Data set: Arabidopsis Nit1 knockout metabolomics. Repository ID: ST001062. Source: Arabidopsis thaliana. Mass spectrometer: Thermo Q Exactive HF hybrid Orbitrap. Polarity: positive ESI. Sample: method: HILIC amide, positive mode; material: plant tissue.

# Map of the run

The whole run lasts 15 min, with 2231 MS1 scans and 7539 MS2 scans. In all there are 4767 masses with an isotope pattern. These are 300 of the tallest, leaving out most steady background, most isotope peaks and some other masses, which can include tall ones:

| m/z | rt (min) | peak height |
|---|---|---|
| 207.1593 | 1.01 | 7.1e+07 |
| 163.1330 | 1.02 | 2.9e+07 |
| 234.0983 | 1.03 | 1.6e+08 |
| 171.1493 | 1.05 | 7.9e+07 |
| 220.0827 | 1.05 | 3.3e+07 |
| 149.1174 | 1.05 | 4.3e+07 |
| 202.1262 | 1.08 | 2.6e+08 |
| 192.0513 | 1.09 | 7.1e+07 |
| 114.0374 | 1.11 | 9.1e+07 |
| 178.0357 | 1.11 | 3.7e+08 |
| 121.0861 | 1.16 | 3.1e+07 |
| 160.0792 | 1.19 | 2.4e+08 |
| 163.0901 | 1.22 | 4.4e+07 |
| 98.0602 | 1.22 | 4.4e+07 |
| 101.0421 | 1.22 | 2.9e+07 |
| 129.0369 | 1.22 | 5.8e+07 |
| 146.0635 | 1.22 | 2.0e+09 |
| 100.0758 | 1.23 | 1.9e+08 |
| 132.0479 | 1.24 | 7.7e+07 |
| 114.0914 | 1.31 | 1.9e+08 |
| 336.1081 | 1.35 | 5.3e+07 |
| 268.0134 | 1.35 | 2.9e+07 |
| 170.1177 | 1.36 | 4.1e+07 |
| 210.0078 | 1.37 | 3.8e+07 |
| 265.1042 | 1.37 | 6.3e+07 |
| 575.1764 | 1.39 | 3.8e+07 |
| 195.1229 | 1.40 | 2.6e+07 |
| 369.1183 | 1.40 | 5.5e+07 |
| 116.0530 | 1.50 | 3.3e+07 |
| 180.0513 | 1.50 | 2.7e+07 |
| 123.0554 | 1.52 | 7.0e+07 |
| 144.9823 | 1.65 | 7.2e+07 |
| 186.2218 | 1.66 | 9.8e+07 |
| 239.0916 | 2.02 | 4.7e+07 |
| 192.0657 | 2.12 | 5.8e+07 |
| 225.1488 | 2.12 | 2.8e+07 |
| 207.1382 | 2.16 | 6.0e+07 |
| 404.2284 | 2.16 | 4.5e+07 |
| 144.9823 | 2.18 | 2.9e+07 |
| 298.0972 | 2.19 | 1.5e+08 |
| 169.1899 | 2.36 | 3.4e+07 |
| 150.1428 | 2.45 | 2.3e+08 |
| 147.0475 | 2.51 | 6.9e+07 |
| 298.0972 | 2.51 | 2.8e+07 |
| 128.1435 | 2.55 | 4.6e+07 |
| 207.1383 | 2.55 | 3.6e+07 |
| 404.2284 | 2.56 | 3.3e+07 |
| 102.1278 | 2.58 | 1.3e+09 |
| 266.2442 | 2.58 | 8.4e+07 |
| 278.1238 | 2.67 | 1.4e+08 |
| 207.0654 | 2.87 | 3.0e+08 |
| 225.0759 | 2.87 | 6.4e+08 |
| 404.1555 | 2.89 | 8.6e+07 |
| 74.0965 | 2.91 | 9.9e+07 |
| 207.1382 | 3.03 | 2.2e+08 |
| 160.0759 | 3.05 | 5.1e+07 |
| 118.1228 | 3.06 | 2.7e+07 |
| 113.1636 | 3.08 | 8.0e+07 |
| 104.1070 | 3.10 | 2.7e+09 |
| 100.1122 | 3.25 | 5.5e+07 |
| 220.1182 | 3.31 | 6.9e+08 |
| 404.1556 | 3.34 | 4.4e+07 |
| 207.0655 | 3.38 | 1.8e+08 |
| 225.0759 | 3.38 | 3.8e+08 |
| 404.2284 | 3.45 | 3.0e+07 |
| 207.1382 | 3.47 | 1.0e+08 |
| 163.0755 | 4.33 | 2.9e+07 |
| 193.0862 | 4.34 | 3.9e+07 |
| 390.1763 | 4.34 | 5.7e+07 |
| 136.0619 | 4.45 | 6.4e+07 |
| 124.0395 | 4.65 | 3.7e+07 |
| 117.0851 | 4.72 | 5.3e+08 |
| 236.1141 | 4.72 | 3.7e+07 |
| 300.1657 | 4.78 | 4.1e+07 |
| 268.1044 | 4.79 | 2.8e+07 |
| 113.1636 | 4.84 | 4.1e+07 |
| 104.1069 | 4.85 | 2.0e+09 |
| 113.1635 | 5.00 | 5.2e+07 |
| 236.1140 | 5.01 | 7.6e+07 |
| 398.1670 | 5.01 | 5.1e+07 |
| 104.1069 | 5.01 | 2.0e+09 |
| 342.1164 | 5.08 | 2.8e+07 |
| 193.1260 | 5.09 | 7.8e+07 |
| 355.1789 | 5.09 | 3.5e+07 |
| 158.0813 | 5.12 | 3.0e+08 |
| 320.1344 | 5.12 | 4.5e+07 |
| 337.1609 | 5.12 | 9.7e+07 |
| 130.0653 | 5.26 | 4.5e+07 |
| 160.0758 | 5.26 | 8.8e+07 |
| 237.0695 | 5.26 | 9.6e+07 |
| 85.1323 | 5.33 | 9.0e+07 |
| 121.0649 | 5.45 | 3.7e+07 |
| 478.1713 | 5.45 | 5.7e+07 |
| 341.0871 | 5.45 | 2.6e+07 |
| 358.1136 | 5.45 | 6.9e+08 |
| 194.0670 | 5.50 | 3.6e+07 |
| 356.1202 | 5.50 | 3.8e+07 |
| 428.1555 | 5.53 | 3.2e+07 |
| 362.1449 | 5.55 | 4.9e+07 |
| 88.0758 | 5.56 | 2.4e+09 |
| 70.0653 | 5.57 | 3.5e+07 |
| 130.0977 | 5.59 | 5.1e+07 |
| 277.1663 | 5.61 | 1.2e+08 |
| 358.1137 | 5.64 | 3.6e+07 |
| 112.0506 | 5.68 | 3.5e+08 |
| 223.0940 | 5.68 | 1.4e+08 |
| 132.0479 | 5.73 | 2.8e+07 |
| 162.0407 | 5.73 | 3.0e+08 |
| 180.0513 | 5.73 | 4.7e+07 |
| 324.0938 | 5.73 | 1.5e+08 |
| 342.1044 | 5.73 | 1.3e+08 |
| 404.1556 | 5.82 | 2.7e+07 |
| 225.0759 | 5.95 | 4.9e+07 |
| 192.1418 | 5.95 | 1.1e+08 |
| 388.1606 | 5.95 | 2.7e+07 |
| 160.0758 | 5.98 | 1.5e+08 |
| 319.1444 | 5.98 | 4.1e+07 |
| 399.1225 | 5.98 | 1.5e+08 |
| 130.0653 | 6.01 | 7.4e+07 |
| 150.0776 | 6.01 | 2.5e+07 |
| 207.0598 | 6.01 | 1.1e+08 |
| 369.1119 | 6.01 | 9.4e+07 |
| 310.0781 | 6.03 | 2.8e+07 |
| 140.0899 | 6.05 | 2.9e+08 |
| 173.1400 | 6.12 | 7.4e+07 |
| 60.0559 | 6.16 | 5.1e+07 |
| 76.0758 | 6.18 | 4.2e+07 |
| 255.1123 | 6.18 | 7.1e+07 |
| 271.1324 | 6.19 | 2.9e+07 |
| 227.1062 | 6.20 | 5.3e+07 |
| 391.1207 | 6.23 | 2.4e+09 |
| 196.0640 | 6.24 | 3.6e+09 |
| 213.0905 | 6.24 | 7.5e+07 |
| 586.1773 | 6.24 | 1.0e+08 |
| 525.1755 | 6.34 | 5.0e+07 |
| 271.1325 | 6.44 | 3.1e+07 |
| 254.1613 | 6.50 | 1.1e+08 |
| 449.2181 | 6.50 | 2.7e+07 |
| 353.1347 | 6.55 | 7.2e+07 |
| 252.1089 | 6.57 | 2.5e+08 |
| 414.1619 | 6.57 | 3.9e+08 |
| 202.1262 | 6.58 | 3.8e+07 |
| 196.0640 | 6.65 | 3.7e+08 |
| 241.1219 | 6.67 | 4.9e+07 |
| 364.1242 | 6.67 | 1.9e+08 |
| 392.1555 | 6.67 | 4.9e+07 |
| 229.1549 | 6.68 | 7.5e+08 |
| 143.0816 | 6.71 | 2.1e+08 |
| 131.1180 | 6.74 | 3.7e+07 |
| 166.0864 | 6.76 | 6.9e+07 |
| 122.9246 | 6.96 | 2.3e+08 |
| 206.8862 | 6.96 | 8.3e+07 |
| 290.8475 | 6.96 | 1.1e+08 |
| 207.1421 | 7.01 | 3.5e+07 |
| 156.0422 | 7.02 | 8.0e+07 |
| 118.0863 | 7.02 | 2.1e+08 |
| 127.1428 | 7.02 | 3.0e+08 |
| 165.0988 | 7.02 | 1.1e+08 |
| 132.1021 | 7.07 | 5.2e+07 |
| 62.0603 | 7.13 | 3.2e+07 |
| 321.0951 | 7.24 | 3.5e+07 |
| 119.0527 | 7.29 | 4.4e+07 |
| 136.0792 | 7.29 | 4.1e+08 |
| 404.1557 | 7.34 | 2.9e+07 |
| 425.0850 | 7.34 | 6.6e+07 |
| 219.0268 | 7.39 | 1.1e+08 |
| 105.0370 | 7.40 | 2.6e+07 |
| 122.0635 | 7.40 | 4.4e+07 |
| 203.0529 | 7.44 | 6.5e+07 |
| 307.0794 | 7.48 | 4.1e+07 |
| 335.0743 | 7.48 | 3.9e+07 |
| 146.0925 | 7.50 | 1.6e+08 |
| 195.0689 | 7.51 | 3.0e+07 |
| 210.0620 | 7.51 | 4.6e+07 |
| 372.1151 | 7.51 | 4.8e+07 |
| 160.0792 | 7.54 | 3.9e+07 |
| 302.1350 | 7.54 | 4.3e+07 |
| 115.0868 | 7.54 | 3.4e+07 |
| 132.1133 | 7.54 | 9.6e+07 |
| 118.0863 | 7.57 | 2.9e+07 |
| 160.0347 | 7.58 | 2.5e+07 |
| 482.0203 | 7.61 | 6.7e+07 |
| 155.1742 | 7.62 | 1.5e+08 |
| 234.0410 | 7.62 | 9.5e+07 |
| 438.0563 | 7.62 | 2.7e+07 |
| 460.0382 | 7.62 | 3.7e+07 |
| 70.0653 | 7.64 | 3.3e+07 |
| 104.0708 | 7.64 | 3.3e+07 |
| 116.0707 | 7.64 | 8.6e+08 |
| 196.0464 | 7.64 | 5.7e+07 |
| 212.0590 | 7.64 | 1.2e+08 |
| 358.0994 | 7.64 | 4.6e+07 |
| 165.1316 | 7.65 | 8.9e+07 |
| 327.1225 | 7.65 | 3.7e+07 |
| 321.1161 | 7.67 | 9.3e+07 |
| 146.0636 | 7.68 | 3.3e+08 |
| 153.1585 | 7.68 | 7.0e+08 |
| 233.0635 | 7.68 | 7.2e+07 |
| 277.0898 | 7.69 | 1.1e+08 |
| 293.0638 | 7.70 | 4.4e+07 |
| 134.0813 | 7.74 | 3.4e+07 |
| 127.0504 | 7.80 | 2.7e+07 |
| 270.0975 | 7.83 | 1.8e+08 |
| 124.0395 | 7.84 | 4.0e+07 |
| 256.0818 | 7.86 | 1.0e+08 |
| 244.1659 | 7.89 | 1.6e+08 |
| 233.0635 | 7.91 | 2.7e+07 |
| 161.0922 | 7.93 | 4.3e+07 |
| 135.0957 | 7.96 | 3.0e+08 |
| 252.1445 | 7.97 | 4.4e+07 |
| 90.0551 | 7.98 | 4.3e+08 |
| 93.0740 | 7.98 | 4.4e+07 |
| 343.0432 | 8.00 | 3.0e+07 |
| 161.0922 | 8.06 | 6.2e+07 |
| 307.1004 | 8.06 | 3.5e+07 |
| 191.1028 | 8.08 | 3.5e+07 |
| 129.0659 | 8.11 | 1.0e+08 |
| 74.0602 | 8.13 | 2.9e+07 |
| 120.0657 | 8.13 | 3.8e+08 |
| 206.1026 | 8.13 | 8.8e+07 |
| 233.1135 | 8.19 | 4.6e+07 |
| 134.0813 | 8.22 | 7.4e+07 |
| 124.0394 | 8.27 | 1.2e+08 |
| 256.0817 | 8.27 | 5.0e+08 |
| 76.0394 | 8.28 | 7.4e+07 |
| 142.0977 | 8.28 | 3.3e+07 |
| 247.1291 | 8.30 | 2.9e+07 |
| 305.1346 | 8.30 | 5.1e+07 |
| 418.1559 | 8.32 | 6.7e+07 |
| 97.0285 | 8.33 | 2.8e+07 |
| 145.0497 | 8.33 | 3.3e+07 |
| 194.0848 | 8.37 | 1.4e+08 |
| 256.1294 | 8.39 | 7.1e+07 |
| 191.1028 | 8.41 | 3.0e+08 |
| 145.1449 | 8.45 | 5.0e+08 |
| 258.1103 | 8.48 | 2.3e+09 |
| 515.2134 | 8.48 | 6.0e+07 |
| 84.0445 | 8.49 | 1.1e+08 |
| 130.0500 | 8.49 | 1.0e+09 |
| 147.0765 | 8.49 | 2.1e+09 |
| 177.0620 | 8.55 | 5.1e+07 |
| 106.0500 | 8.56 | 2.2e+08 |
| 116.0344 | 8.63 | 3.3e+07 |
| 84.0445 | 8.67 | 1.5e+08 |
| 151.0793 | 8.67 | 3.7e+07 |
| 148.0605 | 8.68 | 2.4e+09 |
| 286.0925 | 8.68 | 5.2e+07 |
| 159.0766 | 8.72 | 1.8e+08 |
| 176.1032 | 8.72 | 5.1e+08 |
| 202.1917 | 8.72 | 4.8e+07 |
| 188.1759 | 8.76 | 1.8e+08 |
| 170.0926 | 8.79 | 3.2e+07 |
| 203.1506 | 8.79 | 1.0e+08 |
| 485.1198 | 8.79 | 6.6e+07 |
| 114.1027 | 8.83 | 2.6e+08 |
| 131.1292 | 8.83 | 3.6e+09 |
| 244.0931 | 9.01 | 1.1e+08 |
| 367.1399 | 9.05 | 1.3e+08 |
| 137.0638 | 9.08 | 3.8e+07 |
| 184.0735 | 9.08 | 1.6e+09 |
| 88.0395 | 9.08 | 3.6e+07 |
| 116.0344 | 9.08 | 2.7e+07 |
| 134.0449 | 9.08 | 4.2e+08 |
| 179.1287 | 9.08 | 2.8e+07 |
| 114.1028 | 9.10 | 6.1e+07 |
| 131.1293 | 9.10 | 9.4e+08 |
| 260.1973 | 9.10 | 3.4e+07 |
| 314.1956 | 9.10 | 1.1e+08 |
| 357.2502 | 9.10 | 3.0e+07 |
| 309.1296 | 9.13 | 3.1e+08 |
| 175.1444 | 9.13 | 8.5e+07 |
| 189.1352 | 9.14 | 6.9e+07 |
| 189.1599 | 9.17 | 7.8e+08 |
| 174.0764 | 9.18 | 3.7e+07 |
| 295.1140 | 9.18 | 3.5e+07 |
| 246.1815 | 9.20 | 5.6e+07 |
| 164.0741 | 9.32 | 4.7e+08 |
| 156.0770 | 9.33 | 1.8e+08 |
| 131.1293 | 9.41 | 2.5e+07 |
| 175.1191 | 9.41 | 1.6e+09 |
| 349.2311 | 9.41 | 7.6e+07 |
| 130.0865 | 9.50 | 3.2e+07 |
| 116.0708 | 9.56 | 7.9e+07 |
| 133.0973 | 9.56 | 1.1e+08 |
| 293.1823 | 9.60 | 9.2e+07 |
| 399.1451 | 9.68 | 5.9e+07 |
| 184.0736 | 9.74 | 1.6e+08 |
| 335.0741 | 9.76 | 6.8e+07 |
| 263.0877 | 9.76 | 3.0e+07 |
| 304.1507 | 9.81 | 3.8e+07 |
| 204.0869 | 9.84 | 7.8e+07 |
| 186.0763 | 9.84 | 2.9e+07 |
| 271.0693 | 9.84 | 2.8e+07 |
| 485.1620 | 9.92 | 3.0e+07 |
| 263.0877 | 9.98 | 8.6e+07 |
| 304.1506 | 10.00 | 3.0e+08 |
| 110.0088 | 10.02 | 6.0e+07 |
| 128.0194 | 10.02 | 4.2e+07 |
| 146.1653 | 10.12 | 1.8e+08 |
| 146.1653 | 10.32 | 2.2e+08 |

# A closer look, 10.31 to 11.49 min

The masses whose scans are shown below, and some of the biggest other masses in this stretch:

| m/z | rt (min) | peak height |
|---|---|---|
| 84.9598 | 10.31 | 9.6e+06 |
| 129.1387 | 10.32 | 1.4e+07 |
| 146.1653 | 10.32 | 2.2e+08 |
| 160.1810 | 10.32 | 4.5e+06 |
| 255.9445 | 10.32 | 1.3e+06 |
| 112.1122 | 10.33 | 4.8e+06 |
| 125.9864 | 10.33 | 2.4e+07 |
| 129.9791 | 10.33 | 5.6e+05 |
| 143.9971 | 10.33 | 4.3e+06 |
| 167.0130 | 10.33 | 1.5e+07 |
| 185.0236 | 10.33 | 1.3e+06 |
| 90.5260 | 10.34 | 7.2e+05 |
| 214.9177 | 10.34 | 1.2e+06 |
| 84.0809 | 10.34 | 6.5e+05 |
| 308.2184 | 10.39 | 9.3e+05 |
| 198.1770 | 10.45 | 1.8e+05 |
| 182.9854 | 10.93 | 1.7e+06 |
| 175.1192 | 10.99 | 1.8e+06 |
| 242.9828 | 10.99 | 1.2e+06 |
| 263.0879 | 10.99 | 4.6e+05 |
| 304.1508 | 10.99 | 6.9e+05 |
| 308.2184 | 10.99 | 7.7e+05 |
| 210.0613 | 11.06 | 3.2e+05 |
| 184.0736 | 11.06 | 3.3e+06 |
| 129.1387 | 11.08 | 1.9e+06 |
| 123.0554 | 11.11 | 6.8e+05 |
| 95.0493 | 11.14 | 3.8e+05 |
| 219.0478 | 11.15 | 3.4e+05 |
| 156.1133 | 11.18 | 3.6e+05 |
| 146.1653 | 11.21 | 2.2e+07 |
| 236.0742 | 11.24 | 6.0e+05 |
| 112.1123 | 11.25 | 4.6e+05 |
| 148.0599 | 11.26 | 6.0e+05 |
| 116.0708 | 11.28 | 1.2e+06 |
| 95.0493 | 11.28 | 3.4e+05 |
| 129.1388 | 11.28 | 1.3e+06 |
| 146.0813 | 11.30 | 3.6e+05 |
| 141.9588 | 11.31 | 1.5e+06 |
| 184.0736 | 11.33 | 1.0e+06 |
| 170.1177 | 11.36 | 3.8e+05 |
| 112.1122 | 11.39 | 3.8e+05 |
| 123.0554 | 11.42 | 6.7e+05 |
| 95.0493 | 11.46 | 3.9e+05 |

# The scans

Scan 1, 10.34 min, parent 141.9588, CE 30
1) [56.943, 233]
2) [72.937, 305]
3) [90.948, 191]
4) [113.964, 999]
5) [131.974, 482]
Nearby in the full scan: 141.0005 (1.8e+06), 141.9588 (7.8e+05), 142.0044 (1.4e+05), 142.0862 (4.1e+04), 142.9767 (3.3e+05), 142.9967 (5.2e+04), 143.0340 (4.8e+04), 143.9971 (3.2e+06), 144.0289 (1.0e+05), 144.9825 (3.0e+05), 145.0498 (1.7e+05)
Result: Likely inorganic or metal-containing ion. Confidence 0.80.

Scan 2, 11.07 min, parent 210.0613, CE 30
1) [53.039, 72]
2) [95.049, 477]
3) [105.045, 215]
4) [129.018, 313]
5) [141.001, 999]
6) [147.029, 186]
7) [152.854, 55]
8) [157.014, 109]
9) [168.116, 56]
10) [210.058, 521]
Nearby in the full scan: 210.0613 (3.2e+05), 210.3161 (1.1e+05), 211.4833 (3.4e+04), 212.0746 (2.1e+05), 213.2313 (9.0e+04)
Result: Small ions: 147.029 C5H7O5+. No formula scored well. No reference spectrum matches.

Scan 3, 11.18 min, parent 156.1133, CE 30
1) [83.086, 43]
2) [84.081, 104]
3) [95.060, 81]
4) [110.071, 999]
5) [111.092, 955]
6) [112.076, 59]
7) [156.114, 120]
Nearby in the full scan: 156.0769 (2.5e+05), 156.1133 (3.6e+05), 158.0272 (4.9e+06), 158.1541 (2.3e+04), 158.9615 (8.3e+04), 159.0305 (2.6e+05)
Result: Fragment formulas: 111.092 C6H11N2+, 110.071 C5H8N3+, 95.060 C5H7N2+, 84.081 C5H10N+. Ion formula C7H14N3O+; adduct and structure open. Confidence 0.97.

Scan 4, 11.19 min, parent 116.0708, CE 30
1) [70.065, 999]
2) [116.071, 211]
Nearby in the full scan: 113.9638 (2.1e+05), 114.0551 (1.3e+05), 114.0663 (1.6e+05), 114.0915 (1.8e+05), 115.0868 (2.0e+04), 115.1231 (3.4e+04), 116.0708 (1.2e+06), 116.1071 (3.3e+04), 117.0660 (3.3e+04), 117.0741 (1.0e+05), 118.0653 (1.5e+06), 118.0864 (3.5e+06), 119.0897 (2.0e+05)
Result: Ion formula C5H10NO2+; adduct and structure open. May be an in-source fragment. Confidence 1.00.

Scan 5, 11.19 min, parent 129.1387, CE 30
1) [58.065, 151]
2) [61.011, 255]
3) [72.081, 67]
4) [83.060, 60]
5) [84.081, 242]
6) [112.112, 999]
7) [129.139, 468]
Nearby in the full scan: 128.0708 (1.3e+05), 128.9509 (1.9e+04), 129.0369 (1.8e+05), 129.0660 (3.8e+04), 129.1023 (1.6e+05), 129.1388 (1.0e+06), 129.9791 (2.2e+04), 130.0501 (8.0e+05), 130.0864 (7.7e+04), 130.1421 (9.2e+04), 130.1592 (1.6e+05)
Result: Assigned ions: 112.112 C7H14N+, 84.081 C5H10N+, 72.081 C4H10N+, 58.065 C3H8N+. Ion formula C7H17N2+; adduct and structure open. Confidence 1.00.

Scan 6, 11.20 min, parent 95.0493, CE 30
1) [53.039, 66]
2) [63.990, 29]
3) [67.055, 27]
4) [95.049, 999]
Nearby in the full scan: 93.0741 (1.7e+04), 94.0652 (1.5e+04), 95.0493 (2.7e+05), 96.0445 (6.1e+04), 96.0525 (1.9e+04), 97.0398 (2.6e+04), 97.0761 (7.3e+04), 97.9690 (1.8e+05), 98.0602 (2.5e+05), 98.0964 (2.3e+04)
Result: Ion formula C6H7O+; adduct and structure open. May be an in-source fragment. Confidence 1.00.

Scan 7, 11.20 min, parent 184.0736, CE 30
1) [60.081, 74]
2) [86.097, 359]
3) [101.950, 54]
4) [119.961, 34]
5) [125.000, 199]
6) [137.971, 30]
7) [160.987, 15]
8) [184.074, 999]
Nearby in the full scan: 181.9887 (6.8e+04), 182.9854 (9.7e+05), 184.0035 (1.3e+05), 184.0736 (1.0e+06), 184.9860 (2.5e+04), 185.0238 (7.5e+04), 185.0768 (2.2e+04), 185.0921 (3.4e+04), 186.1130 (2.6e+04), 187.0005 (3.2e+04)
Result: Ion formula C5H15NO4P+; adduct and structure open. Confidence 1.00.

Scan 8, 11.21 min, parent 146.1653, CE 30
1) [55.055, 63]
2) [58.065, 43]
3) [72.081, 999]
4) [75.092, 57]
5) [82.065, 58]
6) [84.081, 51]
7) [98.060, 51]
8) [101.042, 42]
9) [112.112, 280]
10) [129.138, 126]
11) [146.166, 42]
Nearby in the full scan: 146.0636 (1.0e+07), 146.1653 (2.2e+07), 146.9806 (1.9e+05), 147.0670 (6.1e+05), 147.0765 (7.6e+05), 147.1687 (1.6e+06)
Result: Peaks explained: 129.138 C7H17N2+, 72.081 C4H10N+, 55.055 C4H7+. Putatively spermidine (C7H19N3, [M+H]+): NCCCCNCCCN

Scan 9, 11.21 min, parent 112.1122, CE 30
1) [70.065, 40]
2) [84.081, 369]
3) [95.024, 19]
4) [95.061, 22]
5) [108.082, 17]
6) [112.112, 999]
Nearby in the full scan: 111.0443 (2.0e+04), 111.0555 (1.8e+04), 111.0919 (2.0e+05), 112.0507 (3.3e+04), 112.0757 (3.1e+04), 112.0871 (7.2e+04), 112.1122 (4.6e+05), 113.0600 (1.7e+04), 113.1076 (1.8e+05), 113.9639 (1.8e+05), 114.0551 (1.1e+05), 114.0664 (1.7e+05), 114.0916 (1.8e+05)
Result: Assigned product ions: 84.081 C5H10N+, 70.065 C4H8N+. Ion formula C7H14N+; adduct and structure open. Confidence 1.00.

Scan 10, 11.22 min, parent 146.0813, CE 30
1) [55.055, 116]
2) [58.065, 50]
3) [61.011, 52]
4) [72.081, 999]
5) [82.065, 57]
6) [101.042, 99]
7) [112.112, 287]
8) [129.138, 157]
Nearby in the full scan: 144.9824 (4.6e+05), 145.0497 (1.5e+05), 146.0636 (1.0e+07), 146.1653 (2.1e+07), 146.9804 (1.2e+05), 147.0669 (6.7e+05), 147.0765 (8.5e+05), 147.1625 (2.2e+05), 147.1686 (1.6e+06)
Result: Ion C6H12NO3+, likely [M+H]+ of C6H11NO3; structure open. Confidence 0.95. Likely class: Carboxylic acids and derivatives.

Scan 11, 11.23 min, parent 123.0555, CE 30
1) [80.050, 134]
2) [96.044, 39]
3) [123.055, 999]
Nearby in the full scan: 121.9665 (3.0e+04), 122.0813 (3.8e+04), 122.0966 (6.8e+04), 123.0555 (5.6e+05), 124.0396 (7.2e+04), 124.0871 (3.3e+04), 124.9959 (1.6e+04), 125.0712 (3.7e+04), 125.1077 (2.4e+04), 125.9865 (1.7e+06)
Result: Nicotinamide, NC(=O)c1cccnc1; C6H6N2O, [M+H]+. No standard was run. Confidence 0.93. Likely class: Pyridines and derivatives.
Possible structures for C6H6N2O [M+H]+ (probability): Nicotinamide, NC(=O)c1cccnc1: 93% | Isonicotinamide, NC(=O)c1ccncc1: 4% | none of these: 3%

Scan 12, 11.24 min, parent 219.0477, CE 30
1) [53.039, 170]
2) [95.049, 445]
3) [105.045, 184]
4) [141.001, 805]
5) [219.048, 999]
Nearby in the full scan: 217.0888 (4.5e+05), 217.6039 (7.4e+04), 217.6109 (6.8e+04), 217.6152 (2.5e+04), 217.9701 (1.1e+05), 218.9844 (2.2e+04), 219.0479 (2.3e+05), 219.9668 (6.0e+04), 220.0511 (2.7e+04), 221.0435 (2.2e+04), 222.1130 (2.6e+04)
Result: Assigned product ions: 141.001 C6H5O2S+, 95.049 C6H7O+. Ion formula C12H11O2S+; adduct and structure open. Confidence 1.00. Likely class: Benzene and substituted derivatives.

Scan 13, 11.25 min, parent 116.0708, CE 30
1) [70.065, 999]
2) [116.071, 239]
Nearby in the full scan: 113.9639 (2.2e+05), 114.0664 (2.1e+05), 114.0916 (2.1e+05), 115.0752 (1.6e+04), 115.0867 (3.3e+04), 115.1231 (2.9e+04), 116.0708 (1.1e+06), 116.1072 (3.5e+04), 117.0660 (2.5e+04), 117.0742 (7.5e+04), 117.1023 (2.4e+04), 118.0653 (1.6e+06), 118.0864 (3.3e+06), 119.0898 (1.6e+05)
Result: Ion formula C5H10NO2+; adduct and structure open. May be an in-source fragment. Confidence 1.00.

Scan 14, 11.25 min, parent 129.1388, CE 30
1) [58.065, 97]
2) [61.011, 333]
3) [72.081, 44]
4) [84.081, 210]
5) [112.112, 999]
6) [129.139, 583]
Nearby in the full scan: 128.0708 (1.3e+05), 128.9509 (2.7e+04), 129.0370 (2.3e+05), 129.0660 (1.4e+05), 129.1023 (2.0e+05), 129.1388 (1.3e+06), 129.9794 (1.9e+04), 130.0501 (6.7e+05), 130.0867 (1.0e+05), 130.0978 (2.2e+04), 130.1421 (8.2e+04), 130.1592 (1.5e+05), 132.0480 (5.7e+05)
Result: Ion C7H17N2+, likely [M+H]+ of C7H16N2; structure open. Confidence 0.93.
Possible structures for C7H16N2 [M+H]+ (probability): 3-pyrrolidin-1-ylpropan-1-amine, NCCCN1CCCC1: 23% | none of these: 77%

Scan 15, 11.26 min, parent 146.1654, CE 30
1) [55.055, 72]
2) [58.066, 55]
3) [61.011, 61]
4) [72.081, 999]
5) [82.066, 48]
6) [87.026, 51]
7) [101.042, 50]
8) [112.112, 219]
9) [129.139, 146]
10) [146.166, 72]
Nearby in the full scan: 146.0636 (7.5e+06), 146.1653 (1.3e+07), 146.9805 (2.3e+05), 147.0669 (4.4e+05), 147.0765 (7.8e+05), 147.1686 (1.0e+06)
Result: The precursor loses H3N (ammonia) to 129.139. C7H19N3, seen as [M+H]+. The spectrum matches spermidine, NCCCCNCCCN (MSI level 2). Compound class: Organonitrogen compounds.

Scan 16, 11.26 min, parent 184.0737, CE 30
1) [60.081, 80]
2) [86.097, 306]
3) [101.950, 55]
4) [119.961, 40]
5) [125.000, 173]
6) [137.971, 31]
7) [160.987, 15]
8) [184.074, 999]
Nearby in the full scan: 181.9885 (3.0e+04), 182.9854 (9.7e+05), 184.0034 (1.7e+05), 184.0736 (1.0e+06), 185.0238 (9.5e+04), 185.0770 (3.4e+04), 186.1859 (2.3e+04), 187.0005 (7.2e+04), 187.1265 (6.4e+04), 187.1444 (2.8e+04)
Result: Fragments: 125.000 C2H6O4P+, 86.097 C5H12N+, 60.081 C3H10N+. Phosphocholine, C[N+](C)(C)CCOP(=O)([O-])O; C5H15NO4P, [M]+. No standard was run. Confidence 0.98.
Possible structures for C5H14NO4P [M]+ (probability): Phosphocholine, C[N+](C)(C)CCOP(=O)([O-])O: 98% | none of these: 2%

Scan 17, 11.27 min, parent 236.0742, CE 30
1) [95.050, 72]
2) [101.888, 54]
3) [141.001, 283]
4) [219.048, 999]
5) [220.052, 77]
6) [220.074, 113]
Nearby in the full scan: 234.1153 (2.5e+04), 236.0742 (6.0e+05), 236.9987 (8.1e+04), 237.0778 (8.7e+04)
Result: Fragment formulas: 219.048 C12H11O2S+, 141.001 C6H5O2S+, 95.050 C6H7O+. Diphenylsulfone, O=S(=O)(c1ccccc1)c1ccccc1; C12H10O2S, [M+NH4]+. No standard was run. Confidence 0.94. Likely class: Benzene and substituted derivatives.
Possible structures for C12H10O2S [M+NH4]+ (probability): Diphenylsulfone, O=S(=O)(c1ccccc1)c1ccccc1: 94% | none of these: 6%

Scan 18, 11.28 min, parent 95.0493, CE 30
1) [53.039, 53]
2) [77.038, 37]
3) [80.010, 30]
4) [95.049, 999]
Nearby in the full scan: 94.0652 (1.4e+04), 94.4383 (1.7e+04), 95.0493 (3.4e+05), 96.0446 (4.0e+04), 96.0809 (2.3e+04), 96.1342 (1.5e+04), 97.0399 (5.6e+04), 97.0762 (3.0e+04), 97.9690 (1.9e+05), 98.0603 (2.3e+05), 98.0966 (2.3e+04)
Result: Assigned product ions: 77.038 C6H5+, 53.039 C4H5+. Ion formula C6H7O+; adduct and structure open. Confidence 0.97.
Possible structures for C6H6O [M+H]+ (probability): hex-5-en-3-yn-2-one, C=CC#CC(C)=O: 7% | bicyclo[3.1.0]hex-1(5)-en-6-one, O=c1c2c1CCC2: 6% | none of these: 87%

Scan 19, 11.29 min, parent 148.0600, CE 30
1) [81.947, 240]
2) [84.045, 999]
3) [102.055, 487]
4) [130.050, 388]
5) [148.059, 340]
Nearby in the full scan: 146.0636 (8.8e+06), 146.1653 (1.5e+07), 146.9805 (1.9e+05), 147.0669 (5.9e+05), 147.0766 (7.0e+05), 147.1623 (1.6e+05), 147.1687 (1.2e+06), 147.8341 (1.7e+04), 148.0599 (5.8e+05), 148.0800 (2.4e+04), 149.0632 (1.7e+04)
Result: glutamic acid, NC(CCC(=O)O)C(=O)O; C5H9NO4, [M+H]+. No standard was run. Confidence 0.92. Likely class: Carboxylic acids and derivatives.
Possible structures for C5H9NO4 [M+H]+ (probability): glutamic acid, NC(CCC(=O)O)C(=O)O: 92% | none of these: 8%

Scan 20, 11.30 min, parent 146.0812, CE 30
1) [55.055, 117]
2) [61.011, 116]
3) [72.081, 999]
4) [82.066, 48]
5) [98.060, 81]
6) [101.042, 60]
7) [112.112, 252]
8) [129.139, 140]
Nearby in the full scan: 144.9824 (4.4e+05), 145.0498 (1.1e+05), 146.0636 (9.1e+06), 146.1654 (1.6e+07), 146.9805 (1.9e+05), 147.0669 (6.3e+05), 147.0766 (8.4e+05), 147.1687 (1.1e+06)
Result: Assigned product ions: 98.060 C5H8NO+, 82.066 C5H8N+, 72.081 C4H10N+, 55.055 C4H7+. Ion C6H12NO3+, likely [M+H]+ of C6H11NO3; structure open. Confidence 0.93. Likely class: Carboxylic acids and derivatives.

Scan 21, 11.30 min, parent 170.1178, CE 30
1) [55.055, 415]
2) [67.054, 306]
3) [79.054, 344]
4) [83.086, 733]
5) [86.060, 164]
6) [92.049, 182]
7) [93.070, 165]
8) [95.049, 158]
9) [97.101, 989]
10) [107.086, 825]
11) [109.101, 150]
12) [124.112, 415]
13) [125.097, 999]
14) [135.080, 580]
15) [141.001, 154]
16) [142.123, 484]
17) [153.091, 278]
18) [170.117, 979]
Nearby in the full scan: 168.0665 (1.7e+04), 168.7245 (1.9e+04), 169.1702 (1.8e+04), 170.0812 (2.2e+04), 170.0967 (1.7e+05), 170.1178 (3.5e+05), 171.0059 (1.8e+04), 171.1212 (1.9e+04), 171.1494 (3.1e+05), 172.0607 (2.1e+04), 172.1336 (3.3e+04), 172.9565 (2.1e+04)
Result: Ion formula C9H16NO2+; adduct and structure open. Confidence 1.00.
Possible structures for C9H17NO3 [M+H-H2O]+ (probability): 9-amino-9-oxononanoic acid, NC(=O)CCCCCCCC(=O)O: 10% | none of these: 90%

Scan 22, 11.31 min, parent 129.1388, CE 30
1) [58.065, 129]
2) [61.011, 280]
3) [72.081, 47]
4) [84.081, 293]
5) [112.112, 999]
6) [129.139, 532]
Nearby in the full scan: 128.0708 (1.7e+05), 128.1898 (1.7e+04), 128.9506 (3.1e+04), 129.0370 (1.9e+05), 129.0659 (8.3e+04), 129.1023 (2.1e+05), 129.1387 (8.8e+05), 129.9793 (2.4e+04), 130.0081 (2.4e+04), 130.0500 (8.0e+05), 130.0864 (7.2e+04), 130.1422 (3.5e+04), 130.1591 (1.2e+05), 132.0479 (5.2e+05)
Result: Ion formula C7H17N2+; adduct and structure open. Confidence 1.00. Likely class: Organonitrogen compounds.

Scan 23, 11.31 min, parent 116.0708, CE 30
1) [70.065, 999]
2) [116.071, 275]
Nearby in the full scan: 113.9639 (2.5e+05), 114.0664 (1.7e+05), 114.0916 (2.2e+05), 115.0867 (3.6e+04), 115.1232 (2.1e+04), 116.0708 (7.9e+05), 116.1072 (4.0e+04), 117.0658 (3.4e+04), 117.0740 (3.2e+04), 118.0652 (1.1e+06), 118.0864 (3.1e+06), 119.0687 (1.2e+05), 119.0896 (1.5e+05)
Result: Ion formula C5H10NO2+; adduct and structure open. Confidence 1.00. Likely class: Carboxylic acids and derivatives. May be an in-source fragment.

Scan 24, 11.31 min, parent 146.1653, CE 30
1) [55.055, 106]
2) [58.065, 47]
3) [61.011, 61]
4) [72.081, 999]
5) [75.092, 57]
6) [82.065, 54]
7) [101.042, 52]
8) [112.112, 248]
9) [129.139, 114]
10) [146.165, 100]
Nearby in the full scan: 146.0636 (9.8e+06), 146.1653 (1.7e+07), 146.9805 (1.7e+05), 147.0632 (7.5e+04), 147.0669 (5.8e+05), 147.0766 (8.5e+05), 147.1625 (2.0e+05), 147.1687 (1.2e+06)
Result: C7H19N3, seen as [M+H]+. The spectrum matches spermidine, NCCCCNCCCN (MSI level 2). Compound class: Organic nitrogen compounds > Organonitrogen compounds.

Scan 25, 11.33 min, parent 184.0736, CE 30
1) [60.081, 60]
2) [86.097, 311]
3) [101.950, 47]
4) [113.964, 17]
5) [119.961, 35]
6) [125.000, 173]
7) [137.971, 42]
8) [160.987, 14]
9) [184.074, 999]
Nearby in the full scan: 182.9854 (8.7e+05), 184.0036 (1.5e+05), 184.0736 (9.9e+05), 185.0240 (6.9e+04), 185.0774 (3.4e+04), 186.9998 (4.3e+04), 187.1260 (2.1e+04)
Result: Phosphocholine, C[N+](C)(C)CCOP(=O)([O-])O; C5H15NO4P, [M]+. No standard was run. Confidence 0.98.
Possible structures for C5H14NO4P [M]+ (probability): Phosphocholine, C[N+](C)(C)CCOP(=O)([O-])O: 98% | none of these: 2%

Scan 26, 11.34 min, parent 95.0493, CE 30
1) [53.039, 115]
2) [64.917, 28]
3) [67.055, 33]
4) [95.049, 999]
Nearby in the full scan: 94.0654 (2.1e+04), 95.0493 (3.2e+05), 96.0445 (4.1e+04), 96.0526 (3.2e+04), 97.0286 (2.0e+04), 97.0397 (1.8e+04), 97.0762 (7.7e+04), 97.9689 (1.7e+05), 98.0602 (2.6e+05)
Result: Ion formula C6H7O+; adduct and structure open. May be an in-source fragment. Confidence 1.00.

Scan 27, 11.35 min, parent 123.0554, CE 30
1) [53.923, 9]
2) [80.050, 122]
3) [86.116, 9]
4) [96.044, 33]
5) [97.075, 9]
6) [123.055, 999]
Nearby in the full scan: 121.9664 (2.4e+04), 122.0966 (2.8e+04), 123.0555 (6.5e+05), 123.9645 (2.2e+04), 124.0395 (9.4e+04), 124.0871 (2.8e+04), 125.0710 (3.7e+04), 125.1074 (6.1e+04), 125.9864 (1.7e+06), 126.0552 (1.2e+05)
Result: Peaks explained: 96.044 C5H6NO+, 80.050 C5H6N+. Ion C6H7N2O+, likely [M+H]+ of C6H6N2O; structure open. Confidence 0.95.
Possible structures for C6H6N2O [M+H]+ (probability): Nicotinamide, NC(=O)c1cccnc1: 48% | Isonicotinamide, NC(=O)c1ccncc1: 36% | none of these: 16%

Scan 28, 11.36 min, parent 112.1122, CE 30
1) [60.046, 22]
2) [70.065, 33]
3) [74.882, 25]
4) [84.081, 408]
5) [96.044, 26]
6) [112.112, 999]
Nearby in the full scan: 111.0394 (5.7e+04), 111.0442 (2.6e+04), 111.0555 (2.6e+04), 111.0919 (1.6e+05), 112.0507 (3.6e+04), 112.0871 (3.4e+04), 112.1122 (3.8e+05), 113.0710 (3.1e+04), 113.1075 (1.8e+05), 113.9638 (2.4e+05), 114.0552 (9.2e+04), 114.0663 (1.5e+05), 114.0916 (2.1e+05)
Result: Assigned ions: 84.081 C5H10N+, 70.065 C4H8N+. Ion formula C7H14N+; adduct and structure open. Confidence 1.00.

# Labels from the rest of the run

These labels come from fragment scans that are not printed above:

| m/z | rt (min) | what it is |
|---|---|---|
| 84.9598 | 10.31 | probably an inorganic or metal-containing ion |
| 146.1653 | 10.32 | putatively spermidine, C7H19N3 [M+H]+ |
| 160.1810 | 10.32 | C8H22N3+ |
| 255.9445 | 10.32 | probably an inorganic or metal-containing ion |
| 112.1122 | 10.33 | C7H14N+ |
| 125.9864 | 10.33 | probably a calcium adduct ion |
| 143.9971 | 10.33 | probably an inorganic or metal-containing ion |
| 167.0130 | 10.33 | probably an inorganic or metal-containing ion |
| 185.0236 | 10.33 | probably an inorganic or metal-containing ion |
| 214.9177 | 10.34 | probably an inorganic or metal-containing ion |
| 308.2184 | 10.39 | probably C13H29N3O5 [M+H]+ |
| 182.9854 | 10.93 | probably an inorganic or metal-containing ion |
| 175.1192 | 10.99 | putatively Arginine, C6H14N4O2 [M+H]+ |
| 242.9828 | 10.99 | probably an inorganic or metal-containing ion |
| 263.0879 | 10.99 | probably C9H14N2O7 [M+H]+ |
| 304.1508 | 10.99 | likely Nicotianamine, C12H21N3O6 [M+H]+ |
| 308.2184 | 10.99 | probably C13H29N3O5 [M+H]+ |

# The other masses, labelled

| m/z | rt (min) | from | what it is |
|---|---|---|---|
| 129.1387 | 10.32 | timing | probably [M+H-NH3]+ of the molecule that gives 146.1653 (putatively spermidine) |
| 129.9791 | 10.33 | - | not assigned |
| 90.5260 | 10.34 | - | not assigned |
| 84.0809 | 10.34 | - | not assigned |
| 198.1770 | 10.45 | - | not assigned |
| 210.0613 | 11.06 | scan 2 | not assigned |
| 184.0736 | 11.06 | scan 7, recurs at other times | C5H15NO4P+ (perhaps background, or a peak's tail) |
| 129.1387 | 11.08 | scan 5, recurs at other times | C7H17N2+ (perhaps background, or a peak's tail) |
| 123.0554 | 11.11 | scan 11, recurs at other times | Nicotinamide, C6H6N2O [M+H]+ (perhaps background, or a peak's tail) |
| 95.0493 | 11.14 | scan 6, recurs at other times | C6H7O+ (perhaps background, or a peak's tail) |
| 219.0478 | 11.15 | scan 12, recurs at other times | C12H11O2S+ (perhaps background, or a peak's tail) |
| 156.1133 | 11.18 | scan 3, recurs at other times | C7H14N3O+ (perhaps background, or a peak's tail) |
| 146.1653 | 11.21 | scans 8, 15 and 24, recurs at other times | putatively spermidine, C7H19N3 [M+H]+ (perhaps background, or a peak's tail) |
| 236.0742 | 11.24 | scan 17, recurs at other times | Diphenylsulfone, C12H10O2S [M+NH4]+, usually a lab contaminant (perhaps background, or a peak's tail) |
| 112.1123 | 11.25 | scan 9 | C7H14N+ |
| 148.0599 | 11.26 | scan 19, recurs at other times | glutamic acid, C5H9NO4 [M+H]+ (perhaps background, or a peak's tail) |
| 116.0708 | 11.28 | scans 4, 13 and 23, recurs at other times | C5H10NO2+ (perhaps background, or a peak's tail) |
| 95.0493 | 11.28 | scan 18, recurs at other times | C6H7O+ (perhaps background, or a peak's tail) |
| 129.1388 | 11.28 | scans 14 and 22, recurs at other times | probably C7H16N2 [M+H]+ (perhaps background, or a peak's tail) |
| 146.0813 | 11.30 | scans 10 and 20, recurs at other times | probably C6H11NO3 [M+H]+ (perhaps background, or a peak's tail) |
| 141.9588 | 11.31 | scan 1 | probably an inorganic or metal-containing ion |
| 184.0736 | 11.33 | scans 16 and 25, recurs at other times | Phosphocholine, C5H15NO4P [M]+ (perhaps background, or a peak's tail) |
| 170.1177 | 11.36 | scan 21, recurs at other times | C9H16NO2+ (perhaps background, or a peak's tail) |
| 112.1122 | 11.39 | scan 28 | C7H14N+ |
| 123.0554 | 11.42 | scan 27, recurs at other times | probably C6H6N2O [M+H]+ (perhaps background, or a peak's tail) |
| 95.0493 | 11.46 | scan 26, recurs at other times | C6H7O+ (perhaps background, or a peak's tail) |

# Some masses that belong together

- At 10.32 min, 2 masses probably come from one molecule, putatively spermidine (C7H19N3): 146.1653 [M+H]+ and 129.1387 [M+H-NH3]+.